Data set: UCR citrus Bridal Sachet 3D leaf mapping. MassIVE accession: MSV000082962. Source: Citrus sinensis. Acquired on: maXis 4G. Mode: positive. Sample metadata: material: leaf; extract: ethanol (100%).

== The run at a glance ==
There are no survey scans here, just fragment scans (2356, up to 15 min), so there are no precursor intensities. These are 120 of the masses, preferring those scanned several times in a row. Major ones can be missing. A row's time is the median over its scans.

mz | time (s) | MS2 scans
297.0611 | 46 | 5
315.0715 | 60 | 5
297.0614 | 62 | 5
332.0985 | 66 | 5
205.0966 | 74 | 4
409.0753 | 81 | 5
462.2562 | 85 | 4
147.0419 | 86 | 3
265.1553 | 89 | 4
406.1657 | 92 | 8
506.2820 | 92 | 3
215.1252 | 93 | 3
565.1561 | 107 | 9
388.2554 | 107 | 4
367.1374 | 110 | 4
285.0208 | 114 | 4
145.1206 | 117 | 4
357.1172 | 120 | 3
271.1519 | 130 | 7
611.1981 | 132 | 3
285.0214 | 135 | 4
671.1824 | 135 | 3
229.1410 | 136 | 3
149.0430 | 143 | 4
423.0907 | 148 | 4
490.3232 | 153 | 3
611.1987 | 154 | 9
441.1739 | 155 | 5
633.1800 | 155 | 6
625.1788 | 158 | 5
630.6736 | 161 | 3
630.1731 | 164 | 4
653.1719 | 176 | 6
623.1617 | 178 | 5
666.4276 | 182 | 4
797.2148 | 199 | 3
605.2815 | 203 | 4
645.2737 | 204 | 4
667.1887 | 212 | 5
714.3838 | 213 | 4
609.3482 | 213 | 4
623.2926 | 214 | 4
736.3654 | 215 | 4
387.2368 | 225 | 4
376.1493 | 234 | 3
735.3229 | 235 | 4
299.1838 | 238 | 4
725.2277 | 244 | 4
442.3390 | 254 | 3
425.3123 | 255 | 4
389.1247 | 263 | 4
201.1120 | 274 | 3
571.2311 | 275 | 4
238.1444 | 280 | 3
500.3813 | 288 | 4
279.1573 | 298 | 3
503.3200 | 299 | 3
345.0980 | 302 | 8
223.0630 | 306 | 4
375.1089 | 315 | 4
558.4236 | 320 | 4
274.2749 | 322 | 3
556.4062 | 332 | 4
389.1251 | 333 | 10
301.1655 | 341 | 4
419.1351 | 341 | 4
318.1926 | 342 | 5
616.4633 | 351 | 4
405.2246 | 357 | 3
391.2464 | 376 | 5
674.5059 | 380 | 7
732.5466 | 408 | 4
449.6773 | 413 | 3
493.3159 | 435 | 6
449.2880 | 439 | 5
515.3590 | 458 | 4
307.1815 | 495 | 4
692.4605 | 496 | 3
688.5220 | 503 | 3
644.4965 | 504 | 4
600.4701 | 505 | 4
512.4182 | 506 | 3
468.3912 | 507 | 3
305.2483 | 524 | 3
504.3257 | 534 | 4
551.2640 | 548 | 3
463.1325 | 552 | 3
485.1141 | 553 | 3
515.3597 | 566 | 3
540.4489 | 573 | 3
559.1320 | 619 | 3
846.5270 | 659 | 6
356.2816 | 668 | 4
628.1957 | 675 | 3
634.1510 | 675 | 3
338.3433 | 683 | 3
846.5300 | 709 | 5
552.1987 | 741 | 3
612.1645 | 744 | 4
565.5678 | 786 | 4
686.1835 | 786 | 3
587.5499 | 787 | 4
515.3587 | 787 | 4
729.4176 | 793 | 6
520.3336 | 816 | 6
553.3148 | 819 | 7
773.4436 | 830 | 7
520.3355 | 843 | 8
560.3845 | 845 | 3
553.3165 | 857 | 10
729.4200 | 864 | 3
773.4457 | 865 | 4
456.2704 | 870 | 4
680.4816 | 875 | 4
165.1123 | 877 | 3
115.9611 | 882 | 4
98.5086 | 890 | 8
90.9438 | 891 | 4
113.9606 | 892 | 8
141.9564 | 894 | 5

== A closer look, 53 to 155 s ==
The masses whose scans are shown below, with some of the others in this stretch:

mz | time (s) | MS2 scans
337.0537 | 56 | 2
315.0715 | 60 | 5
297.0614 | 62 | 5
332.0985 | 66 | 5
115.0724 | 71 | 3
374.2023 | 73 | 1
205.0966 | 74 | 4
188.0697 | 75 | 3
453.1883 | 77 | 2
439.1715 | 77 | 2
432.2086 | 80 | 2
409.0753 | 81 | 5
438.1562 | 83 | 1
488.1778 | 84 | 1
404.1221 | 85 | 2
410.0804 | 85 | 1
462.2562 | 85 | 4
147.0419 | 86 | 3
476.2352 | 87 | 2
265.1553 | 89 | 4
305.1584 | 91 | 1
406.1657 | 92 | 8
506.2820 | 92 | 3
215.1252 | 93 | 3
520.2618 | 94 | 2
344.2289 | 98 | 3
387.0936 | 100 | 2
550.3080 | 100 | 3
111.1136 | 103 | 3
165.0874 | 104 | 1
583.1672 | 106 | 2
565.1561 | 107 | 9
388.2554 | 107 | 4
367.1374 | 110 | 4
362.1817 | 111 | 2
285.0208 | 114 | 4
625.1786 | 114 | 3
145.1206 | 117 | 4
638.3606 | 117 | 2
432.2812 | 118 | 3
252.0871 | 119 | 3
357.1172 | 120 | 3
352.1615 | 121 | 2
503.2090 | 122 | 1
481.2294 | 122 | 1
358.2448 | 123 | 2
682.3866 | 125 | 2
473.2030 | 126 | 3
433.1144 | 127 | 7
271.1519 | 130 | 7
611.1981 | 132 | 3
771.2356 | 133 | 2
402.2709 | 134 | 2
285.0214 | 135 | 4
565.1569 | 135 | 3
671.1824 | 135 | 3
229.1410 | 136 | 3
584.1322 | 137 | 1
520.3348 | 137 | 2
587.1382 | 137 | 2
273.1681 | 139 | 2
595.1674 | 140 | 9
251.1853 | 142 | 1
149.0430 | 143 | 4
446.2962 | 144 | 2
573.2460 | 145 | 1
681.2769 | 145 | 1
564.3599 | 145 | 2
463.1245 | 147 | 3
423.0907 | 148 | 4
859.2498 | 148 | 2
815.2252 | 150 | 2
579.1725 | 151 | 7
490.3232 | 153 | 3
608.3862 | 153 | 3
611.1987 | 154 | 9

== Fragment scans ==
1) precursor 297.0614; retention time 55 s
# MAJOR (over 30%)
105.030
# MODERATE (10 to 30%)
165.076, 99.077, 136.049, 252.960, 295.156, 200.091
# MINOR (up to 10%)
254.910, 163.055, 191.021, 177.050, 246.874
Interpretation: Tentative composition C13H13O8+. A better scan would help confirm this. Much of the strong signal is not assigned to this ion.

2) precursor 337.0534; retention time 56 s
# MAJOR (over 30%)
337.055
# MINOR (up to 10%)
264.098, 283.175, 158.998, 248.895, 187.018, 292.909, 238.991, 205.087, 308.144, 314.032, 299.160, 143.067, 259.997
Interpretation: The ion is C13H14NaO9+. Another ion of the same compound would help confirm this.

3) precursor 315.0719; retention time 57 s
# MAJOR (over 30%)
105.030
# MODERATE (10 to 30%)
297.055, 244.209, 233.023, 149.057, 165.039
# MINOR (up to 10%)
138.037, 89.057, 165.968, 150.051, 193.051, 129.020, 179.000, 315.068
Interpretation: Tentative composition C13H15O9+. Another ion of the same compound would help confirm this. Much of the strong signal is not assigned to this ion.

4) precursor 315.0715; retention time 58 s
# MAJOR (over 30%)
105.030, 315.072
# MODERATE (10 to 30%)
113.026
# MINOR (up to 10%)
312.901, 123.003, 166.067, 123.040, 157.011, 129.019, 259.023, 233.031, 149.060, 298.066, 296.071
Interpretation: The ion is C13H15O9+. Another ion of the same compound would help confirm this. Much of the strong signal is not assigned to this ion.

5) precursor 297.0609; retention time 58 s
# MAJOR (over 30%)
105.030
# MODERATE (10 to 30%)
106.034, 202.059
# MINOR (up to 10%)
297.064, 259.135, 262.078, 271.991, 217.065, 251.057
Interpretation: Tentative composition C13H13O8+. A better scan would help confirm this. Much of the strong signal is not assigned to this ion.

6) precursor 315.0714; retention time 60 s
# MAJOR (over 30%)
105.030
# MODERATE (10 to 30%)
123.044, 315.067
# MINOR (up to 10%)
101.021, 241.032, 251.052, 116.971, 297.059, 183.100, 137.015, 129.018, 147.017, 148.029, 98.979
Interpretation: Tentative composition C13H15O9+. A better scan would help confirm this. Much of the strong signal is not assigned to this ion.

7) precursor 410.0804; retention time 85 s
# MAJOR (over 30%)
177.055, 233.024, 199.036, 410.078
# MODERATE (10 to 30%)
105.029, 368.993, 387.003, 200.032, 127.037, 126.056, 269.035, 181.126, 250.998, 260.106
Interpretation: [M+Na]+ of C16H18O11; best candidate, uncertain: O-Feruloylgalactaric acid, COc1cc(C=CC(=O)OC(C(=O)O)C(O)C(O)C(O)C(=O)O)ccc1O. What was isolated is the M+1 isotope of that ion. Confidence 0.54.

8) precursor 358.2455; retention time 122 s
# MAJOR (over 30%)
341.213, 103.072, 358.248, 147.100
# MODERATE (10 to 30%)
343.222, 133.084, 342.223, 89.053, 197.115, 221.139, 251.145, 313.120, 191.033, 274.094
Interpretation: The ion is C15H36NO8+. A better scan would help confirm this.

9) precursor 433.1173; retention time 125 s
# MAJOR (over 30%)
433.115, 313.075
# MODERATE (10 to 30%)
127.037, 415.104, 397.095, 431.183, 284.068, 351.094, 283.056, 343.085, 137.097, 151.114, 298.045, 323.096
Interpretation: Mass differences fit H2O to 415.104, 2 H2O to 397.095. Small ions: 137.097 C9H13O+. Tentative formulas, best first: C19H21N4O6S+, score 0.23. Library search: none.

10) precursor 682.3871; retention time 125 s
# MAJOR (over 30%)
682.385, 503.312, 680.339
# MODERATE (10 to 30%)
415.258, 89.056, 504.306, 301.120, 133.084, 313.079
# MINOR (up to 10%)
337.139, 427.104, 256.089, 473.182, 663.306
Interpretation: The ion is C28H60NO17+. A better scan would help confirm this.

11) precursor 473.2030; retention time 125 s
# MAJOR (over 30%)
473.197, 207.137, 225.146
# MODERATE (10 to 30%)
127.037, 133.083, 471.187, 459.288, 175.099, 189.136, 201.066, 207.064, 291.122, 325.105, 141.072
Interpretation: Tentative composition C22H33O11+. A better scan would help confirm this.

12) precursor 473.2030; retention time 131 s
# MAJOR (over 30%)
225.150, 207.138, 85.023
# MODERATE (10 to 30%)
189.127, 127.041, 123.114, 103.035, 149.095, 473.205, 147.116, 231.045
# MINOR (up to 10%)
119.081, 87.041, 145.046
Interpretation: Tentative composition C22H33O11+. A better scan would help confirm this.

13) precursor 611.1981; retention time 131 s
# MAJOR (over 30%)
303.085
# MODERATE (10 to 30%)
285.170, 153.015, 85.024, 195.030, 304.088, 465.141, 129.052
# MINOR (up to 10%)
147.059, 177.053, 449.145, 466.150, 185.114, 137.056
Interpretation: Likely Hesperidin, COc1ccc(C2CC(=O)c3c(O)cc(OC4OC(COC5OC(C)C(O)C(O)C5O)C(O)C(O)C4O)cc3O2)cc1O or a close isomer (C28H34O15, [M+H]+). Confidence 0.72. Class: Flavonoids.
Candidates for C28H34O15 [M+H]+, with the chance of each: Hesperidin, COc1ccc(C2CC(=O)c3c(O)cc(OC4OC(COC5OC(C)C(O)C(O)C5O)C(O)C(O)C4O)cc3O2)cc1O, p=0.10; COc1ccc(C2CC(=O)c3c(O)cc(OC4OC(C)C(O)C(O)C4OC4OC(CO)C(O)C(O)C4O)cc3O2)cc1O, p=0.10; Clematin, COc1cc(C2CC(=O)c3c(O)cc(OC4OC(COC5OC(C)C(O)C(O)C5O)C(O)C(O)C4O)cc3O2)ccc1O, p=0.07; COc1ccc(C=CC(=O)c2c(O)cc(OC3OC(CO)C(O)C(O)C3OC3OC(C)C(O)C(O)C3O)cc2O)cc1O, p=0.07; COc1cc(O)cc(C2CC(=O)c3c(O)cc(OC4OC(CO)C(O)C(O)C4OC4OC(C)C(O)C(O)C4O)cc3O2)c1, p=0.06; other, p=0.60
Peak assignments: 465.141: C22H25O11+ loss of C6H10O4; 449.145: C22H25O10+ loss of C6H10O5; 303.085: C16H15O6+; 285.170: C15H25O5+; 195.030: C9H7O5+; 177.053: C10H9O3+

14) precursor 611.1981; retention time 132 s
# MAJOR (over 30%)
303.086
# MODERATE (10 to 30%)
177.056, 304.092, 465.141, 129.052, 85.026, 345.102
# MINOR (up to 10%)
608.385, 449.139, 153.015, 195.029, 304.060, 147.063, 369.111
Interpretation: The ion is C28H35O15+. A better scan would help confirm this. Confidence 0.97.
Candidates for C28H34O15 [M+H]+, with the chance of each: Hesperidin, COc1ccc(C2CC(=O)c3c(O)cc(OC4OC(COC5OC(C)C(O)C(O)C5O)C(O)C(O)C4O)cc3O2)cc1O, p=0.10; Neohesperidin, COc1ccc(C2CC(=O)c3c(O)cc(OC4OC(CO)C(O)C(O)C4OC4OC(C)C(O)C(O)C4O)cc3O2)cc1O, p=0.04; COc1cc(O)cc(C2CC(=O)c3c(O)cc(OC4OC(CO)C(O)C(O)C4OC4OC(C)C(O)C(O)C4O)cc3O2)c1, p=0.03; COc1ccc(C=CC(=O)c2c(O)cc(OC3OC(CO)C(O)C(O)C3OC3OC(C)C(O)C(O)C3O)cc2O)cc1O, p=0.03; other, p=0.80
Peak assignments: 465.141: C22H25O11+ loss of C6H10O4; 449.139: C22H25O10+ loss of C6H10O5; 345.102: C11H21O12+; 303.086: C16H15O6+; 195.029: C9H7O5+; 147.063: C6H11O4+

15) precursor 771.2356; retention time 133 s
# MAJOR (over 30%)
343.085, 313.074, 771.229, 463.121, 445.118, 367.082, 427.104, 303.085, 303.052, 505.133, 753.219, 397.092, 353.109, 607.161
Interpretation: Tentatively 7-O-[alpha-rhamnosyl-(1->2)-glucosyl]isoscoparin, COc1cc(-c2cc(=O)c3c(O)c(C4OC(CO)C(O)C(O)C4O)c(OC4OC(CO)C(O)C(O)C4OC4OC(C)C(O)C(O)C4O)cc3o2)ccc1O or a related isomer (C34H42O20, [M+H]+). Confidence 0.51. Class: Flavonoids.
Peak assignments: 771.229: C34H43O20+ (precursor); 753.219: C34H41O19+ loss of H2O; 607.161: C28H31O15+ loss of C6H12O5; 505.133: C24H25O12+; 463.121: C22H23O11+; 445.118: C15H25O15+; 353.109: C13H21O11+; 343.085: C11H19O12+; 313.074: C10H17O11+; 303.085: C16H15O6+; 303.052: C15H11O7+

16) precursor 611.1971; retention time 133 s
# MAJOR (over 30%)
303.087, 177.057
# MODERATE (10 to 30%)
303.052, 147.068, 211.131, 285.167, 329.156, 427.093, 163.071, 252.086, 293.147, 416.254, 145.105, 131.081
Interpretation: Tentatively Hesperidin, COc1ccc(C2CC(=O)c3c(O)cc(OC4OC(COC5OC(C)C(O)C(O)C5O)C(O)C(O)C4O)cc3O2)cc1O or a related isomer (C28H34O15, [M+H]+). Confidence 0.56. Class: Flavonoids.
Candidates for C28H34O15 [M+H]+, with the chance of each: Hesperidin, COc1ccc(C2CC(=O)c3c(O)cc(OC4OC(COC5OC(C)C(O)C(O)C5O)C(O)C(O)C4O)cc3O2)cc1O, p=0.31; Neohesperidin, COc1ccc(C2CC(=O)c3c(O)cc(OC4OC(CO)C(O)C(O)C4OC4OC(C)C(O)C(O)C4O)cc3O2)cc1O, p=0.04; other, p=0.65
Peak assignments: 329.156: C16H25O7+; 303.087: C16H15O6+; 303.052: C8H15O12+; 285.167: C15H25O5+; 211.131: C12H19O3+

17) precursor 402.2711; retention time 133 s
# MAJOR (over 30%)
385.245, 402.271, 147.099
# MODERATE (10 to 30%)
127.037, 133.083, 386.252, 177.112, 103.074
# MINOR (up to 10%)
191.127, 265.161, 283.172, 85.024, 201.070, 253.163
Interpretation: Likely formula C17H36O9 ([M+NH4]+, ion C17H40NO9+). A better scan would help confirm this. Confidence 0.92.
Candidates for C17H36O9 [M+NH4]+, with the chance of each: COCCOCCOCCOCCOCCOCCOCCOCCO, p=0.47; other, p=0.53
Peak assignments: 402.271: C17H40NO9+ (precursor); 385.245: C17H37O9+ loss of NH3; 283.172: C12H27O7+ loss of C5H13NO2; 253.163: C11H25O6+ loss of C6H15NO3; 191.127: C9H19O4+; 177.112: C8H17O4+; 127.037: C6H7O3+; 103.074: C5H11O2+

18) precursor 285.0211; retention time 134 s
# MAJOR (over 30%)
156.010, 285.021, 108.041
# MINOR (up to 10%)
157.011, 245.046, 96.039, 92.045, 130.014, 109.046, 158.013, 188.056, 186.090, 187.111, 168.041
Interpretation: [M+H]+ of C10H9ClN4O2S, probably Sulfachloropyridazine, Nc1ccc(S(=O)(=O)Nc2ccc(Cl)nn2)cc1. Confidence 0.75. Class: Benzene and substituted derivatives.
Candidates for C10H9ClN4O2S [M+H]+, with the chance of each: Sulfachloropyridazine, Nc1ccc(S(=O)(=O)Nc2ccc(Cl)nn2)cc1, p=0.75; Sulfaclozine, Nc1ccc(S(=O)(=O)Nc2cncc(Cl)n2)cc1, p=0.11; other, p=0.14
Peak assignments: 285.021: C10H10ClN4O2S+ (precursor); 156.010: C6H6NO2S+ loss of C4H4ClN3

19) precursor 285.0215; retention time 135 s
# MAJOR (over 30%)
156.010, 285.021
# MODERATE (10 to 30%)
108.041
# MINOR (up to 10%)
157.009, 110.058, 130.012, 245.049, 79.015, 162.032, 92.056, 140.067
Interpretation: [M+H]+ of C10H9ClN4O2S, probably Sulfachloropyridazine, Nc1ccc(S(=O)(=O)Nc2ccc(Cl)nn2)cc1. Confidence 0.88. Class: Benzene and substituted derivatives.
Candidates for C10H9ClN4O2S [M+H]+, with the chance of each: Sulfachloropyridazine, Nc1ccc(S(=O)(=O)Nc2ccc(Cl)nn2)cc1, p=0.88; Sulfaclozine, Nc1ccc(S(=O)(=O)Nc2cncc(Cl)n2)cc1, p=0.04; other, p=0.08
Peak assignments: 285.021: C10H10ClN4O2S+ (precursor); 156.010: C6H6NO2S+ loss of C4H4ClN3

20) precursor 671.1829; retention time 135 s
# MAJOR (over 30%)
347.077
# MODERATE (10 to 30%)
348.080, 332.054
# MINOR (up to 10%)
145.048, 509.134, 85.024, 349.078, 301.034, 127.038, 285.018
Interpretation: Likely formula C29H34O18 ([M+H]+, ion C29H35O18+). Confidence 0.97. Class: Flavonoids.
Candidates for C29H34O18 [M+H]+, with the chance of each: COc1cc(-c2oc3cc(O)c(OC)c(O)c3c(=O)c2OC2OC(COC3OC(CO)C(O)C(O)C3O)C(O)C(O)C2O)ccc1O, p=0.08; Limocitrin 3-O-sophoroside, COc1cc(-c2oc3c(OC)c(O)cc(O)c3c(=O)c2OC2OC(CO)C(O)C(O)C2OC2OC(CO)C(O)C(O)C2O)ccc1O, p=0.03; COc1cc(-c2oc3c(OC)c(O)cc(O)c3c(=O)c2OC2OC(COC3OC(CO)C(O)C(O)C3O)C(O)C(O)C2O)ccc1O (in silico), p=0.03; other, p=0.86
Peak assignments: 347.077: C17H15O8+; 145.048: C6H9O4+

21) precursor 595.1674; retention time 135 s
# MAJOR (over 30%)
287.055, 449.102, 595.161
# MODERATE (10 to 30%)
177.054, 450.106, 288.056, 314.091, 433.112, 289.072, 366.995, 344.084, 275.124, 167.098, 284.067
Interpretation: Tentative composition C27H31O15+. Confidence 0.86.
Peak assignments: 595.161: C27H31O15+ (precursor); 449.102: C21H21O11+ loss of C6H10O4; 433.112: C21H21O10+ loss of C6H10O5; 289.072: C15H13O6+; 287.055: C15H11O6+; 275.124: C16H19O4+; 177.054: C10H9O3+

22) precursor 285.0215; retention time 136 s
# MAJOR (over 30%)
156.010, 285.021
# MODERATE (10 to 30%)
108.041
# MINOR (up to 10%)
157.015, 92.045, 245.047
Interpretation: [M+H]+ of C10H9ClN4O2S, probably Sulfachloropyridazine, Nc1ccc(S(=O)(=O)Nc2ccc(Cl)nn2)cc1. Confidence 0.90. Class: Benzene and substituted derivatives.
Candidates for C10H9ClN4O2S [M+H]+, with the chance of each: Sulfachloropyridazine, Nc1ccc(S(=O)(=O)Nc2ccc(Cl)nn2)cc1, p=0.90; Sulfaclozine, Nc1ccc(S(=O)(=O)Nc2cncc(Cl)n2)cc1, p=0.04; other, p=0.06
Peak assignments: 285.021: C10H10ClN4O2S+ (precursor); 156.010: C6H6NO2S+ loss of C4H4ClN3

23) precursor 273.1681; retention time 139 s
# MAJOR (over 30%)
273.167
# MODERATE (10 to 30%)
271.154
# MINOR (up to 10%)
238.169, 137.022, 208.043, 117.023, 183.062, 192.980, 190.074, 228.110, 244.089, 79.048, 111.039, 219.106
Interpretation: The ion is C12H26NaO5+. Another ion of the same compound would help confirm this.

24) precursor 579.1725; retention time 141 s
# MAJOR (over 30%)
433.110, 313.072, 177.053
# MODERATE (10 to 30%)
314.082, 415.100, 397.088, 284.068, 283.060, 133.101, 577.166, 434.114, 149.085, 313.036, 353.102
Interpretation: Likely formula C27H30O14 ([M+H]+, ion C27H31O14+). Confidence 1.00.
Candidates for C27H30O14 [M+H]+, with the chance of each: Vitexin-2''-O-rhamnoside, CC1OC(OC2C(c3c(O)cc(O)c4c(=O)cc(-c5ccc(O)cc5)oc34)OC(CO)C(O)C2O)C(O)C(O)C1O, p=0.17; CC1OC(OC2C(CO)OC(c3cc(O)c4c(=O)cc(-c5ccc(O)c(O)c5)oc4c3)C(O)C2O)C(O)C(O)C1O, p=0.03; CC1OC(OC2C(c3cc(-c4cc(=O)c5c(O)cc(O)cc5o4)ccc3O)OC(CO)C(O)C2O)C(O)C(O)C1O, p=0.03; other, p=0.77
Peak assignments: 433.110: C21H21O10+ loss of C6H10O4; 415.100: C21H19O9+ loss of C6H12O5; 397.088: C21H17O8+ loss of C6H14O6; 353.102: C20H17O6+; 313.072: C17H13O6+; 313.036: C16H9O7+; 283.060: C16H11O5+; 177.053: C10H9O3+; 133.101: C10H13+

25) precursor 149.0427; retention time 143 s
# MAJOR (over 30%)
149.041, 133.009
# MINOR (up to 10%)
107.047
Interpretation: The ion is C4H6N4NaO+. A better scan would help confirm this.

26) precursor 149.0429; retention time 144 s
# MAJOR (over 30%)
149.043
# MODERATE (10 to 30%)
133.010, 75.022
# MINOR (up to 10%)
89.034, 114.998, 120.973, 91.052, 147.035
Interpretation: Tentative composition C5H9O5+. A better scan would help confirm this.

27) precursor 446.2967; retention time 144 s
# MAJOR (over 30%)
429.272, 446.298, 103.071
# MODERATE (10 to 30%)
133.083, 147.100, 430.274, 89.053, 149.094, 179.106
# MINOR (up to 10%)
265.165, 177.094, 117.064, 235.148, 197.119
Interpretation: The ion is C19H44NO10+. A better scan would help confirm this.

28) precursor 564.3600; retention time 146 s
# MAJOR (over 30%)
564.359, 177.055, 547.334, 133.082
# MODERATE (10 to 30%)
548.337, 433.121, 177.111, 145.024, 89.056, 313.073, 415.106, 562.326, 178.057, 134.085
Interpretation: Tentative composition C24H54NO13+. A better scan would help confirm this.

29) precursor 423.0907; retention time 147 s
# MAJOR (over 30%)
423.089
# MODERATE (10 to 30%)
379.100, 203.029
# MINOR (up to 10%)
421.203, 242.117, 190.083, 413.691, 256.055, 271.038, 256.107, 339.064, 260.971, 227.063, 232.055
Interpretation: Tentative composition C17H20NaO11+. A better scan would help confirm this.

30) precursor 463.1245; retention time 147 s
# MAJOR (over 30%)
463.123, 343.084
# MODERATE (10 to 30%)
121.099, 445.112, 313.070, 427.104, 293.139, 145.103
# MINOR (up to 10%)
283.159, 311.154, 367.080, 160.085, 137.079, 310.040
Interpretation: Tentative composition C22H23O11+.

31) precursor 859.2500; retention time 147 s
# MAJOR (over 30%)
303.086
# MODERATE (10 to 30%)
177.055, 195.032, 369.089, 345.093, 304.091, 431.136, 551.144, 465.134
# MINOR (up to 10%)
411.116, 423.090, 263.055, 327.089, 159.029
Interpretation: Likely formula C37H46O23 ([M+H]+, ion C37H47O23+). Confidence 0.71.
Peak assignments: 551.144: C18H31O19+; 423.090: C19H19O11+; 345.093: C18H17O7+; 327.089: C11H19O11+; 303.086: C16H15O6+; 263.055: C13H11O6+; 177.055: C10H9O3+; 159.029: C6H7O5+

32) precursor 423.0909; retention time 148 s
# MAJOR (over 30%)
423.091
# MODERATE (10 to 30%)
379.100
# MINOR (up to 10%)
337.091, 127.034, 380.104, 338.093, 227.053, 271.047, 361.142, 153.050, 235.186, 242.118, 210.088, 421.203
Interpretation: Tentative composition C17H20NaO11+. A better scan would help confirm this. Confidence 0.82.
Peak assignments: 423.091: C17H20NaO11+ (precursor); 379.100: C16H20NaO9+ loss of CO2; 153.050: C6H10NaO3+

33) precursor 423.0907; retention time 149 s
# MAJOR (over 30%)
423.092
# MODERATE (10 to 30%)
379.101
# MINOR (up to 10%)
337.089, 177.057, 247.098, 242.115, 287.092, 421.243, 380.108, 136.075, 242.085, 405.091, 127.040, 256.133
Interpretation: Tentative composition C17H20NaO11+. A better scan would help confirm this.

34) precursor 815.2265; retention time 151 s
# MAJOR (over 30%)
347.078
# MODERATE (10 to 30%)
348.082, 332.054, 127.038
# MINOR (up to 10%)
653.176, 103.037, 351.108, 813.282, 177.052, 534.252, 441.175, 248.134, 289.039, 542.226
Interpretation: Tentative composition C35H43O22+. Confidence 0.72.
Peak assignments: 441.175: C21H29O10+; 351.108: C17H19O8+; 347.078: C10H19O13+; 289.039: C7H13O12+; 177.052: C10H9O3+; 127.038: C6H7O3+

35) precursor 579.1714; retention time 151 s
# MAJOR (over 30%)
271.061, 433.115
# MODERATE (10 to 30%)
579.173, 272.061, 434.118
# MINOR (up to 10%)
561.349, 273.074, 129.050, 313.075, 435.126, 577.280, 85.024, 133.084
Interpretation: Tentatively Isorhoifolin, CC1OC(OCC2OC(Oc3cc(O)c4c(=O)cc(-c5ccc(O)cc5)oc4c3)C(O)C(O)C2O)C(O)C(O)C1O or a related isomer (C27H30O14, [M+H]+). Confidence 0.67.
Peak assignments: 579.173: C27H31O14+ (precursor); 433.115: C21H21O10+ loss of C6H10O4; 273.074: C15H13O5+; 271.061: C15H11O5+

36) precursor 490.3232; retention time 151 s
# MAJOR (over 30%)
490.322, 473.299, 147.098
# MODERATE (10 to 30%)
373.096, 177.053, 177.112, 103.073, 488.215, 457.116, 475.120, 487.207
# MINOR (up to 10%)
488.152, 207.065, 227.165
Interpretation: Tentative composition C21H48NO11+.

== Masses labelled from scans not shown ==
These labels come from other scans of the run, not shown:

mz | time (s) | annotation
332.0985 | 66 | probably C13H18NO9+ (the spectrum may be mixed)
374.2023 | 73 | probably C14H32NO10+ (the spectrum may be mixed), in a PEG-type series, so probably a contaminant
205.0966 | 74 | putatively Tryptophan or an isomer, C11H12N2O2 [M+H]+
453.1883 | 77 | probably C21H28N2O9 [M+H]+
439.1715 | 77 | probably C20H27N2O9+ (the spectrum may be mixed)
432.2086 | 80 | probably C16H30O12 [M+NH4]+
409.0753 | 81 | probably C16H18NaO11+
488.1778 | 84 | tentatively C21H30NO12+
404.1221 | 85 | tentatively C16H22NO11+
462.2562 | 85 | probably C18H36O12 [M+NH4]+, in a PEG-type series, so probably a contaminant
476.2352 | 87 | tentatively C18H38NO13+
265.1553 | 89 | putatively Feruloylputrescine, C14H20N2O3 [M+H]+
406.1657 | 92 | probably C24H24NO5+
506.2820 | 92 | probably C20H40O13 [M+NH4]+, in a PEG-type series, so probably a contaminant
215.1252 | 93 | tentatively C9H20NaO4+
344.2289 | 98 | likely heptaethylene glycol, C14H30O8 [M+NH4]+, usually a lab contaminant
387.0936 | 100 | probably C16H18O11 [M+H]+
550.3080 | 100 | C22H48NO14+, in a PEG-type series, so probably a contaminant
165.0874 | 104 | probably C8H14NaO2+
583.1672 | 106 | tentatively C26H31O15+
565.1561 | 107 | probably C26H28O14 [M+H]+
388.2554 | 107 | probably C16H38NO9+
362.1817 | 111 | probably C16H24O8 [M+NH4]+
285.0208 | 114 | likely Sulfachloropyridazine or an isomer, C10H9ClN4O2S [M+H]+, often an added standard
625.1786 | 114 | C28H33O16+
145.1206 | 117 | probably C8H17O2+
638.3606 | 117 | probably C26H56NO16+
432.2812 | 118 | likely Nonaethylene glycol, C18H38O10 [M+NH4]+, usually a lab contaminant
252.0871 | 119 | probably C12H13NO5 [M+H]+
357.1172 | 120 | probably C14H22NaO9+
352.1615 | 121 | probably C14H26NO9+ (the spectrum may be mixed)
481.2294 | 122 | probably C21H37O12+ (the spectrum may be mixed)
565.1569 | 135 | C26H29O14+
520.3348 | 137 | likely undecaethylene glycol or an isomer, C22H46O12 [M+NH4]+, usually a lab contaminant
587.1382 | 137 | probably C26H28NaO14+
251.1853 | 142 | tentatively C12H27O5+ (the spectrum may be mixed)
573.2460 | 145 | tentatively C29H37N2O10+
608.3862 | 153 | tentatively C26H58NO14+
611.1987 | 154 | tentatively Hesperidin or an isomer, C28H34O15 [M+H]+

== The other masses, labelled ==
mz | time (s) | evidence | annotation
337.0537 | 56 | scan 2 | probably C13H14NaO9+
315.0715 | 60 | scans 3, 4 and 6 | tentatively C13H15O9+ (the spectrum may be mixed)
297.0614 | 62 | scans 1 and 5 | tentatively C13H13O8+ (the spectrum may be mixed)
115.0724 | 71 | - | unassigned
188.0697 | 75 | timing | probably [M+H-NH3]+ of the molecule that gives 205.0966 (putatively Tryptophan or an isomer)
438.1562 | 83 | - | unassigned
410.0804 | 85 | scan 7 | perhaps an isotope peak of C16H18NaO11+
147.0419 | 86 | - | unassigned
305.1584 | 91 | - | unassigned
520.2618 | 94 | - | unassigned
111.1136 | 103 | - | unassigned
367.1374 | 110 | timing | probably [M+Na]+ of the molecule that gives 362.1817 (C16H24O8)
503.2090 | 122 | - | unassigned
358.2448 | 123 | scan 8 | probably C15H36NO8+, in a PEG-type series, so probably a contaminant
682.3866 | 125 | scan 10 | probably C28H60NO17+
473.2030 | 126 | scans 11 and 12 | tentatively C22H33O11+
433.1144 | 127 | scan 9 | unassigned
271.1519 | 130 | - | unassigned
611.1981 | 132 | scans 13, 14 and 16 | likely Hesperidin or an isomer, C28H34O15 [M+H]+
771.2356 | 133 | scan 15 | tentatively 7-O-[alpha-rhamnosyl-(1->2)-glucosyl]isoscoparin or an isomer, C34H42O20 [M+H]+
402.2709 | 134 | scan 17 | probably C17H36O9 [M+NH4]+, in a PEG-type series, so probably a contaminant
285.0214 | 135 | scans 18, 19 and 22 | likely Sulfachloropyridazine, C10H9ClN4O2S [M+H]+, often an added standard
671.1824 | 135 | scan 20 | probably C29H34O18 [M+H]+
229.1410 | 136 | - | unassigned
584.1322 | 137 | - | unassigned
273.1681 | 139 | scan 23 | probably C12H26NaO5+
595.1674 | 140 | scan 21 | tentatively C27H31O15+
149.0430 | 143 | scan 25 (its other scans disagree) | probably C4H6N4NaO+
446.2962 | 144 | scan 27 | probably C19H44NO10+, in a PEG-type series, so probably a contaminant
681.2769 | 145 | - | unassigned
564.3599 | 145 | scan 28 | tentatively C24H54NO13+
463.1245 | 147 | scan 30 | tentatively C22H23O11+
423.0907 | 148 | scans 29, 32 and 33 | tentatively C17H20NaO11+
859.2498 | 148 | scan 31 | probably C37H46O23 [M+H]+
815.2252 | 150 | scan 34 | tentatively C35H43O22+
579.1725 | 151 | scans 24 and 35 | tentatively Isorhoifolin or an isomer, C27H30O14 [M+H]+
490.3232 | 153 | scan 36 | tentatively C21H48NO11+, in a PEG-type series, so probably a contaminant

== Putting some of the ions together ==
- At 74 s, 2 masses probably come from one molecule, putatively Tryptophan or an isomer (C11H12N2O2): 205.0966 [M+H]+ and 188.0697 [M+H-NH3]+.
- At 111 s, 2 masses probably come from one molecule, C16H24O8: 362.1817 [M+NH4]+ and 367.1374 [M+Na]+.